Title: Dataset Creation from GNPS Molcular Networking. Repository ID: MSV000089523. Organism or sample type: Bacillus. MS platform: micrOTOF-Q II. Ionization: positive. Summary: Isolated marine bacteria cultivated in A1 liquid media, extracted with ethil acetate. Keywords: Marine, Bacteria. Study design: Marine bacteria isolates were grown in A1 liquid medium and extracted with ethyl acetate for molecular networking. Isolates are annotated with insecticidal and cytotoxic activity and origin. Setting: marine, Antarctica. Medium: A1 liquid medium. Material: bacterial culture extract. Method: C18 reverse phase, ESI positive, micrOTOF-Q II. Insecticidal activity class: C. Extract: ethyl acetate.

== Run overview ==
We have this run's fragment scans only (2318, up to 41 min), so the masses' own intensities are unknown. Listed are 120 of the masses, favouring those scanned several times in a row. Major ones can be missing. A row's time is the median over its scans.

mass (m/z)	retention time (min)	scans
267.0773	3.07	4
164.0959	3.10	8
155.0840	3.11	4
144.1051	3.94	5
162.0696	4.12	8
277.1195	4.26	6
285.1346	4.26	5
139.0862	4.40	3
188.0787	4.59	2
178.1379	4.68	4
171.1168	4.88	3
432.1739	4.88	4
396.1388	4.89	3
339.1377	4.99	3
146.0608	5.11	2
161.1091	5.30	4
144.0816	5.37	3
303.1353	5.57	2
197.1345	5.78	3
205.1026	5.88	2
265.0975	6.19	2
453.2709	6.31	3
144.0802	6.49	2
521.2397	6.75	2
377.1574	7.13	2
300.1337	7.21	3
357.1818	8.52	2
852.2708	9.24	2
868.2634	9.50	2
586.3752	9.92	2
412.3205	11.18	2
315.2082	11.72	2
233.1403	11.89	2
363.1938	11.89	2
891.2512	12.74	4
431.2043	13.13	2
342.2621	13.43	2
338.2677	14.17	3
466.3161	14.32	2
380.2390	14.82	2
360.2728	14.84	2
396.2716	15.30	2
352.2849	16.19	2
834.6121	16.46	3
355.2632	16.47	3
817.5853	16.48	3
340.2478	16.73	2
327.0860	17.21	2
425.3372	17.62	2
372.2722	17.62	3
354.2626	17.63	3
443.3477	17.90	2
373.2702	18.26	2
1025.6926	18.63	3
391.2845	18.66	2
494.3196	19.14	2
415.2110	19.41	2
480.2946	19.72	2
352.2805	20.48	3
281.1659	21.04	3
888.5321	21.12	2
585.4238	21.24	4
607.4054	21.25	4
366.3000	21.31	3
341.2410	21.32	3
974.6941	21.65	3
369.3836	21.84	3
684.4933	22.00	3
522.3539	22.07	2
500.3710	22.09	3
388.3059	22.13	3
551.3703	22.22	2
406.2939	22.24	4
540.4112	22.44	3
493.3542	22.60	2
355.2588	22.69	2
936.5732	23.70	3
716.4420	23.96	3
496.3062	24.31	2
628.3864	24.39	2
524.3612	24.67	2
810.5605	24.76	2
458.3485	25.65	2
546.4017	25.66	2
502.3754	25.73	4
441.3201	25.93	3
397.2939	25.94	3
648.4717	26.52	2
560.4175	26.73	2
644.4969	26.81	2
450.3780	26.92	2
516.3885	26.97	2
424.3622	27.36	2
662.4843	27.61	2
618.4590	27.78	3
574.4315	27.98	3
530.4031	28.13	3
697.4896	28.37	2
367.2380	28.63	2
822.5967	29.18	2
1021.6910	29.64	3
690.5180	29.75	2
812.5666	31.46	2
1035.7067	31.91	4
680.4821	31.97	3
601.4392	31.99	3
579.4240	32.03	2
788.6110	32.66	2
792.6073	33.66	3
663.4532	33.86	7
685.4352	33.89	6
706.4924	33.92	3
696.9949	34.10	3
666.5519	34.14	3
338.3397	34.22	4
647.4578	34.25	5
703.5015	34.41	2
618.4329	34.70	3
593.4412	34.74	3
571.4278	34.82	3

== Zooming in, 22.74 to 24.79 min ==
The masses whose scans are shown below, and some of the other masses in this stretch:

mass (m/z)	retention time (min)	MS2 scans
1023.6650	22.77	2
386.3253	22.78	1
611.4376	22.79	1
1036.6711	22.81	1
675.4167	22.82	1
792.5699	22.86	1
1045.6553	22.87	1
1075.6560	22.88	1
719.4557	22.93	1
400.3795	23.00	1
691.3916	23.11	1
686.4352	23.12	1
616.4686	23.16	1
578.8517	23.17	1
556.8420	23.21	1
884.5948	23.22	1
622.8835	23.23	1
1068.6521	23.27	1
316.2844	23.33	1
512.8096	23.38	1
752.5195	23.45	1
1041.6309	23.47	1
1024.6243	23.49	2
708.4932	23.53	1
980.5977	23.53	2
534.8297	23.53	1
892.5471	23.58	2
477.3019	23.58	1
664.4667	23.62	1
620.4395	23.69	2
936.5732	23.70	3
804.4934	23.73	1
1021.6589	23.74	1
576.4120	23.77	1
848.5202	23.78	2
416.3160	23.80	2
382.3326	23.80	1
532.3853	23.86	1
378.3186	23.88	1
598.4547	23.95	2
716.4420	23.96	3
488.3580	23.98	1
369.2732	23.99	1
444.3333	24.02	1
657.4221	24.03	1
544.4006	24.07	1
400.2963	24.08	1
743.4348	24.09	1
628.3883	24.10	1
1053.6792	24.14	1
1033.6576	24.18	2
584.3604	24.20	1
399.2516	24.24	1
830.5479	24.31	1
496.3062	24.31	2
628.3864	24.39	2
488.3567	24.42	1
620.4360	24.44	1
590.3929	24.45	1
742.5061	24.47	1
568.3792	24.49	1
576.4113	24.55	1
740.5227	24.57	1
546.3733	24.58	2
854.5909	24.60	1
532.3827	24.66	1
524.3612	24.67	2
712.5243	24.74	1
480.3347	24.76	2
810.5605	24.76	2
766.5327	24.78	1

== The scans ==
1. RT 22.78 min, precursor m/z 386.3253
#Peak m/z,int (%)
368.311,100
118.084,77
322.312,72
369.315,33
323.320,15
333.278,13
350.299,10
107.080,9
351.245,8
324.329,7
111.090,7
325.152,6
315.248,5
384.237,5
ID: Tentative composition C22H44NO4+. (p = 0.83).
Peak assignments: 118.084: C5H12NO2+; 315.248: C18H35O4+ loss of C4H9N; 322.312: C21H40NO+ loss of CH2O2 + H2O; 333.278: C22H37O2+ loss of 2 H2O + NH3; 368.311: C22H42NO3+ loss of H2O

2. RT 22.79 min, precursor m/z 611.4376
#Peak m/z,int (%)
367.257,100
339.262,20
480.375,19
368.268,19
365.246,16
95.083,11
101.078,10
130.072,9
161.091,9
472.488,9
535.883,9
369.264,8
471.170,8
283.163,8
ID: Tentative formulas, best first: C32H59N4O7+, score 0.15. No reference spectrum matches.

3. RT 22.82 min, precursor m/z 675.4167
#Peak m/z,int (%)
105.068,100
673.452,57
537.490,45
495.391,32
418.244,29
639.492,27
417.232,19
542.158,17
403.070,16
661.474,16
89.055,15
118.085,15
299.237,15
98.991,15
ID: By mass alone: 118.085 C5H12NO2+. Formula: undetermined. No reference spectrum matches.

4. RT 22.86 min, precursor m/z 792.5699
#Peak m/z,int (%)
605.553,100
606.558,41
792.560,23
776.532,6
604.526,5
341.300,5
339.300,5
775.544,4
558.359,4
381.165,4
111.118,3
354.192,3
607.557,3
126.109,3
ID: A weak lead: PS 36:0, C42H82NO10P, [M+H]+. (p = 0.56).
Peak assignments: 339.300: C25H39+; 341.300: C21H41O3+; 604.526: C38H70NO4+; 605.553: C39H73O4+ loss of C3H10NO6P; 775.544: C42H80O10P+ loss of NH3; 776.532: C41H79NO10P+ loss of CH4

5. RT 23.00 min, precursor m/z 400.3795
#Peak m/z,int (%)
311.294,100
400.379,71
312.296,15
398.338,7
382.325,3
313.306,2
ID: Tentative composition C24H50NO3+. A better scan would help confirm this. (p = 0.69).
Peak assignments: 311.294: C20H39O2+ loss of C4H11NO; 400.379: C24H50NO3+ (precursor)

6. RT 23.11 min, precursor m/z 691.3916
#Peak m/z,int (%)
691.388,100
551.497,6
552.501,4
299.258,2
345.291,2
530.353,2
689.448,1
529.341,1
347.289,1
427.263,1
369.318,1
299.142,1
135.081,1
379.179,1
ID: Ion formula C32H60NaO14+; adduct and structure open. Another ion of the same compound would help confirm this.

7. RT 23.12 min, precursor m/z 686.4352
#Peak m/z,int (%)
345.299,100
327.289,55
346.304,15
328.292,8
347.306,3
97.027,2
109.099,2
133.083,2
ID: Tentative composition C32H64NO14+.
Peak assignments: 327.289: C20H39O3+; 345.299: C20H41O4+

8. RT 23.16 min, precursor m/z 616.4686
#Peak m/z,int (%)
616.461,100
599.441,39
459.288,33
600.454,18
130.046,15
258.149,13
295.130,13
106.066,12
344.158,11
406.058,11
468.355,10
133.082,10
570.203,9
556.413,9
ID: Precursor loses NH3 to 599.441. Tentative formulas, best first: C36H62N3O5+, score 0.17. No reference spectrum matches.

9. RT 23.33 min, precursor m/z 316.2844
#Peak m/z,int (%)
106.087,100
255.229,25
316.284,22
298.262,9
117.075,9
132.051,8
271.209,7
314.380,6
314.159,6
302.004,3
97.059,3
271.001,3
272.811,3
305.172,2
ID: Tentative composition C18H38NO3+. A better scan would help confirm this. (p = 0.89).
Peak assignments: 106.087: C4H12NO2+; 255.229: C16H31O2+ loss of C2H7NO; 316.284: C18H38NO3+ (precursor)

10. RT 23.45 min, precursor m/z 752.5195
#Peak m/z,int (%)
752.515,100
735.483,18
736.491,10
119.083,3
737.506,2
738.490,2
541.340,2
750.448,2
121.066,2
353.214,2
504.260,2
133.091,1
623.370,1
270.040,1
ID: Precursor loses NH3 to 735.483. Tentative formulas, best first: C38H74NO13+, score 0.13. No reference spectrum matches.

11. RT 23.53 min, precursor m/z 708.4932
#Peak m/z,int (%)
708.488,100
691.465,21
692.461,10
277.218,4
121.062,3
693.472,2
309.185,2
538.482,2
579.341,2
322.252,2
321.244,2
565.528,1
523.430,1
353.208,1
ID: Tentative composition C36H70NO12+. (p = 0.67).
Peak assignments: 277.218: C18H29O2+; 309.185: C21H25O2+; 322.252: C23H32N+; 353.208: C23H29O3+; 523.430: C32H59O5+ loss of C4H11NO7; 538.482: C33H64NO4+ loss of C3H6O8; 579.341: C28H51O12+ loss of C8H19N; 691.465: C36H67O12+ loss of NH3; 692.461: C35H66NO12+ loss of CH4; 708.488: C36H70NO12+ (precursor)

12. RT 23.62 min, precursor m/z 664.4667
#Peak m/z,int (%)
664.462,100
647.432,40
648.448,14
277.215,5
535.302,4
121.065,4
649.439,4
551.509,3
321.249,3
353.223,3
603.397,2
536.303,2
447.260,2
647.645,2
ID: Likely formula C34H62O11 ([M+NH4]+, ion C34H66NO11+). A better scan would help confirm this. (p = 0.87).
Peak assignments: 121.065: C8H9O+; 277.215: C18H29O2+; 353.223: C27H29+; 447.260: C22H39O9+; 536.303: C25H46NO11+ loss of C9H20; 647.432: C34H63O11+ loss of NH3; 664.462: C34H66NO11+ (precursor)
Possible structures for C34H62O11 [M+NH4]+ (probability): Oxtoxynol-10, CC(C)(C)CC(C)(C)c1ccc(OCCOCCOCCOCCOCCOCCOCCOCCOCCOCCO)cc1: 39%; CCCCCC(C)(C)c1ccc(OCCOCCOCCOCCOCCOCCOCCOCCOCCOCCO)cc1: 6%; CCCCCCCCc1ccc(OCCOCCOCCOCCOCCOCCOCCOCCOCCOCCO)cc1: 4%; CCCCCCCCc1ccccc1OCCOCCOCCOCCOCCOCCOCCOCCOCCOCCO: 3%; other: 48%

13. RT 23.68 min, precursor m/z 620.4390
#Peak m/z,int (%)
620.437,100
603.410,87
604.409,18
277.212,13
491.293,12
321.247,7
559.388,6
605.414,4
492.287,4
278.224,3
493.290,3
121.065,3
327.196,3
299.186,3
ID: Tentative composition C32H62NO10+. (p = 0.89).
Peak assignments: 277.212: C18H29O2+; 559.388: C30H55O9+ loss of C2H7NO; 603.410: C32H59O10+ loss of NH3; 604.409: C31H58NO10+ loss of CH4; 620.437: C32H62NO10+ (precursor)

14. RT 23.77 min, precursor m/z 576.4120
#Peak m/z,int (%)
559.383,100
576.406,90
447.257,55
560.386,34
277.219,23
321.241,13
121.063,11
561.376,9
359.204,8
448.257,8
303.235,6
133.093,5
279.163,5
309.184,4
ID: [M+NH4]+ of C30H54O9; best candidate, uncertain: Anapoe-X-114, CC(C)(C)CC(C)(C)c1ccc(OCCOCCOCCOCCOCCOCCOCCOCCO)cc1. (p = 0.61).
Peak assignments: 121.063: C8H9O+; 309.184: C21H25O2+; 359.204: C18H31O7+; 447.257: C22H39O9+ loss of C8H19N; 448.257: C21H38NO9+ loss of C9H20; 559.383: C30H55O9+ loss of NH3; 576.406: C30H58NO9+ (precursor)
Possible structures for C30H54O9 [M+NH4]+ (probability): Anapoe-X-114, CC(C)(C)CC(C)(C)c1ccc(OCCOCCOCCOCCOCCOCCOCCOCCO)cc1: 61%; other: 39%

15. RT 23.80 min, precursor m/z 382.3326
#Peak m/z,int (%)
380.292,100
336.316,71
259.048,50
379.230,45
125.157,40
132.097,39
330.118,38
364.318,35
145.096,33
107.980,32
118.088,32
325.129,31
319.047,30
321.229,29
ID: Precursor loses H2O to 364.318. Formula: undetermined. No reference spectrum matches.

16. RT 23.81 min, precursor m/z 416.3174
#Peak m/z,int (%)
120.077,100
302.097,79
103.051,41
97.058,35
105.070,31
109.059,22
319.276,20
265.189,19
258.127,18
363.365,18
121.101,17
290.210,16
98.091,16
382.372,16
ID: Tentative composition C26H42NO3+. Much of the strong signal is not assigned to this ion.

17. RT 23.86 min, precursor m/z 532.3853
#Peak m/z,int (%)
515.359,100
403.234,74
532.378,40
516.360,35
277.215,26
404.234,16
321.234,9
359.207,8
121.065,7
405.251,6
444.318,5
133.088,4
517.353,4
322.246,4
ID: [M+NH4]+ of C28H50O8; best candidate, uncertain: CC(C)(C)CC(C)(C)c1ccc(OCCOCCOCCOCCOCCOCCOCCO)cc1. (p = 0.62).
Peak assignments: 121.065: C8H9O+; 277.215: C18H29O2+; 359.207: C18H31O7+ loss of C10H23NO; 403.234: C20H35O8+ loss of C8H19N; 405.251: C20H37O8+ loss of C8H17N; 515.359: C28H51O8+ loss of NH3; 532.378: C28H54NO8+ (precursor)
Possible structures for C28H50O8 [M+NH4]+ (probability): CC(C)(C)CC(C)(C)c1ccc(OCCOCCOCCOCCOCCOCCOCCO)cc1: 62%; CCCCCC(C)(C)c1ccc(OCCOCCOCCOCCOCCOCCOCCO)cc1: 3%; other: 35%

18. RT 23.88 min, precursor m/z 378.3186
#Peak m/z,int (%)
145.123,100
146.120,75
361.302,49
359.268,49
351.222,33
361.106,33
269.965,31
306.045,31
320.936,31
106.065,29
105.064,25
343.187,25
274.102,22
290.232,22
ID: By mass alone: 105.064 C3H9N2O2+. Formula: undetermined. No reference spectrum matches.

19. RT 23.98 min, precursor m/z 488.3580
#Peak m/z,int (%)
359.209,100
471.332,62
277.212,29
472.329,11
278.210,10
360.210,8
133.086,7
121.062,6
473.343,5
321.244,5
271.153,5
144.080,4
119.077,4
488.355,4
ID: [M+NH4]+ of C26H46O7, probably CC(C)(C)CC(C)(C)c1ccc(OCCOCCOCCOCCOCCOCCO)cc1. (p = 0.71).
Peak assignments: 271.153: C14H23O5+; 359.209: C18H31O7+ (*c1ccc(OCCOCCOCCOCCOCCOCCO)cc1); 471.332: C26H47O7+ loss of NH3; 472.329: C25H46NO7+ loss of CH4; 488.355: C26H50NO7+ (precursor)
Possible structures for C26H46O7 [M+NH4]+ (probability): CC(C)(C)CC(C)(C)c1ccc(OCCOCCOCCOCCOCCOCCO)cc1: 71%; other: 29%

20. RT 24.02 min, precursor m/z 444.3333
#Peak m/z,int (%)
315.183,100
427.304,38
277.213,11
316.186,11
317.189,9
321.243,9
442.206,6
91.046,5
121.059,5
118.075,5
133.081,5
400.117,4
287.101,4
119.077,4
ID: Ion formula C24H46NO6+; adduct and structure open.

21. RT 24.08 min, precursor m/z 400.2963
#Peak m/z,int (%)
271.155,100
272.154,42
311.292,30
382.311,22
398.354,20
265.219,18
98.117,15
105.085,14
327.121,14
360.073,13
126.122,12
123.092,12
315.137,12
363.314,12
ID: By mass alone: 123.092 C7H11N2+. Formula: undetermined. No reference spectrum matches.

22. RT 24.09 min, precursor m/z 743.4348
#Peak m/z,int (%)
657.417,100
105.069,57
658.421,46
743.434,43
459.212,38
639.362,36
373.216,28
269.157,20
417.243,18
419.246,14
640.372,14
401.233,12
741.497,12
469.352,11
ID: Tentative formulas, best first: C40H64NaO11+, score 0.11. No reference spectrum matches.

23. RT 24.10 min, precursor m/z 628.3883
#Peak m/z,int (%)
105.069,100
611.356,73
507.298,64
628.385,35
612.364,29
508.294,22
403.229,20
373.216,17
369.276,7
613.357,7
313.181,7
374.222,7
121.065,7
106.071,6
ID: Precursor loses NH3 to 611.356. Tentative formulas, best first: C36H54NO8+, score 0.10. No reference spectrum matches.

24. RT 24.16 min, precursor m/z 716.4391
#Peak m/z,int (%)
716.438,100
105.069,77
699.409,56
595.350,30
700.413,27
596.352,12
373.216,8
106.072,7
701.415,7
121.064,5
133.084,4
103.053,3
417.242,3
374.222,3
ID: Precursor loses NH3 to 699.409. Tentative formulas, best first: C46H58N3O4+, score 0.13. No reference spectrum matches.

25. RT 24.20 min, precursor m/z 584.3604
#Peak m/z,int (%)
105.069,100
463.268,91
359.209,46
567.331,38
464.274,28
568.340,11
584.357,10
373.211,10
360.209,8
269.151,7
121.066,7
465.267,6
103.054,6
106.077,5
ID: Precursor loses NH3 to 567.331. Tentative formulas, best first: C34H50NO7+, score 0.26; C31H54NO7S+, score 0.09. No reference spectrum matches.

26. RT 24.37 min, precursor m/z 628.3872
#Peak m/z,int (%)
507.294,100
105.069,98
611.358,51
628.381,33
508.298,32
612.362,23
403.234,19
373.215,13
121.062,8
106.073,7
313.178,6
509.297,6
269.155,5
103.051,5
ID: Precursor loses NH3 to 611.358. Formula: undetermined. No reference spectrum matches.

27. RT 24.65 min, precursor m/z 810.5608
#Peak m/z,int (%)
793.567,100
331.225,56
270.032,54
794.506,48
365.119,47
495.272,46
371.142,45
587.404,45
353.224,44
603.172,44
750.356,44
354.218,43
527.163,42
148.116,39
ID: Tentative composition C41H80NO14+. A better scan would help confirm this.

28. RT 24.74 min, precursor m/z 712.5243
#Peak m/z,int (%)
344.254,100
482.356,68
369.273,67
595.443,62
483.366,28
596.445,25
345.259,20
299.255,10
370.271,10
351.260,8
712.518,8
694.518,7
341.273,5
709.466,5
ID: Likely formula C37H69N5O8 ([M+H]+, ion C37H70N5O8+). (p = 0.88).
Peak assignments: 299.255: C18H35O3+; 595.443: C32H59N4O6+ loss of C5H11NO2; 712.518: C37H70N5O8+ (precursor)

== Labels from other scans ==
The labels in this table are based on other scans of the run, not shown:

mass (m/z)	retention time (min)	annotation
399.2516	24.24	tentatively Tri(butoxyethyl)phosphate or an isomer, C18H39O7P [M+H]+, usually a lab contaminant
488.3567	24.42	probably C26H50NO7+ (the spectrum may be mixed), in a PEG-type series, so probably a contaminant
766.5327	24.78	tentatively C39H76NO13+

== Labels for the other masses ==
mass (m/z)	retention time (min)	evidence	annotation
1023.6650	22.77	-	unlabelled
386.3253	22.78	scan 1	tentatively C22H44NO4+
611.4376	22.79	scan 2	unlabelled
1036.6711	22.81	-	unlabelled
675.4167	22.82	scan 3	unlabelled
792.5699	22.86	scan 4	tentatively PS 36:0, C42H82NO10P [M+H]+
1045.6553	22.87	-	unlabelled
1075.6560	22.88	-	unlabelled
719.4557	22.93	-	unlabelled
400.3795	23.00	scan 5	tentatively C24H50NO3+
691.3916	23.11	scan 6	probably C32H60NaO14+
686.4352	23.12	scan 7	tentatively C32H64NO14+
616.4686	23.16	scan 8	unlabelled
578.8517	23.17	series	likely an ethoxylated polymer, in a series 44.026 Da apart in neutral mass
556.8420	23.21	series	likely an ethoxylated polymer, in a series 44.026 Da apart in neutral mass
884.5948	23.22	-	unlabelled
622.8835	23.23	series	likely an ethoxylated polymer, in a series 44.026 Da apart in neutral mass
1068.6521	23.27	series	likely an ethoxylated polymer, in a series 44.026 Da apart in neutral mass
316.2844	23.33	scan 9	tentatively C18H38NO3+
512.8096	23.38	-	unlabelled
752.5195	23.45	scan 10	unlabelled
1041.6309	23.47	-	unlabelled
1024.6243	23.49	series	likely an ethoxylated polymer, in a series 44.026 Da apart in neutral mass
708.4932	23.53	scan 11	tentatively C36H70NO12+
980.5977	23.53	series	likely an ethoxylated polymer, in a series 44.026 Da apart in neutral mass
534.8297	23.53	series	likely an ethoxylated polymer, in a series 44.026 Da apart in neutral mass
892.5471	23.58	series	likely an ethoxylated polymer, in a series 44.026 Da apart in neutral mass
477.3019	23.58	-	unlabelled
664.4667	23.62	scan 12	probably C34H62O11 [M+NH4]+, in a PEG-type series, so probably a contaminant
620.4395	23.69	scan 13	tentatively C32H62NO10+, in a PEG-type series, so probably a contaminant
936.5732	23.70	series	likely an ethoxylated polymer, in a series 44.026 Da apart in neutral mass
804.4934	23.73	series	likely an ethoxylated polymer, in a series 44.026 Da apart in neutral mass
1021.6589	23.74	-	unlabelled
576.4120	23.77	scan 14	tentatively Anapoe-X-114, C30H54O9 [M+NH4]+, usually a lab contaminant
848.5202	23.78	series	likely an ethoxylated polymer, in a series 44.026 Da apart in neutral mass
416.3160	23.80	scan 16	tentatively C26H42NO3+ (the spectrum may be mixed)
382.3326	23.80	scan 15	unlabelled
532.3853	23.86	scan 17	tentatively CC(C)(C)CC(C)(C)c1ccc(OCCOCCOCCOCCOCCOCCOCCO)cc1, C28H50O8 [M+NH4]+, usually a lab contaminant
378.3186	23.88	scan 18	unlabelled
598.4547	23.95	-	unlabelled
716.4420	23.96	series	likely an ethoxylated polymer, in a series 44.026 Da apart in neutral mass
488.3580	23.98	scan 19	likely CC(C)(C)CC(C)(C)c1ccc(OCCOCCOCCOCCOCCOCCO)cc1, C26H46O7 [M+NH4]+, usually a lab contaminant
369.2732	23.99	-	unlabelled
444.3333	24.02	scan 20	probably C24H46NO6+, in a PEG-type series, so probably a contaminant
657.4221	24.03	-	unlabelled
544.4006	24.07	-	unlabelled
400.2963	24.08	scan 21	unlabelled
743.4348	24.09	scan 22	unlabelled
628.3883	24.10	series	likely an ethoxylated polymer, in a series 44.026 Da apart in neutral mass
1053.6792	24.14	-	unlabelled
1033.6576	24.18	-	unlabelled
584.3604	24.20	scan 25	unlabelled
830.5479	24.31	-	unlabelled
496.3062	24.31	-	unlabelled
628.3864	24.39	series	likely an ethoxylated polymer, in a series 44.026 Da apart in neutral mass
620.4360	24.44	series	likely an ethoxylated polymer, in a series 44.026 Da apart in neutral mass
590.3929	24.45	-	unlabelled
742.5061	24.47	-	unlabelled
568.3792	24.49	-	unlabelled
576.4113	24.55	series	likely an ethoxylated polymer, in a series 44.026 Da apart in neutral mass
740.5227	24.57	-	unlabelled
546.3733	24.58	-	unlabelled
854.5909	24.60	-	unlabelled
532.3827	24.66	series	likely an ethoxylated polymer, in a series 44.026 Da apart in neutral mass
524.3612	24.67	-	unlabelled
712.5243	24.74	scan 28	probably C37H69N5O8 [M+H]+
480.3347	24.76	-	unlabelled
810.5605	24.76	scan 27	tentatively C41H80NO14+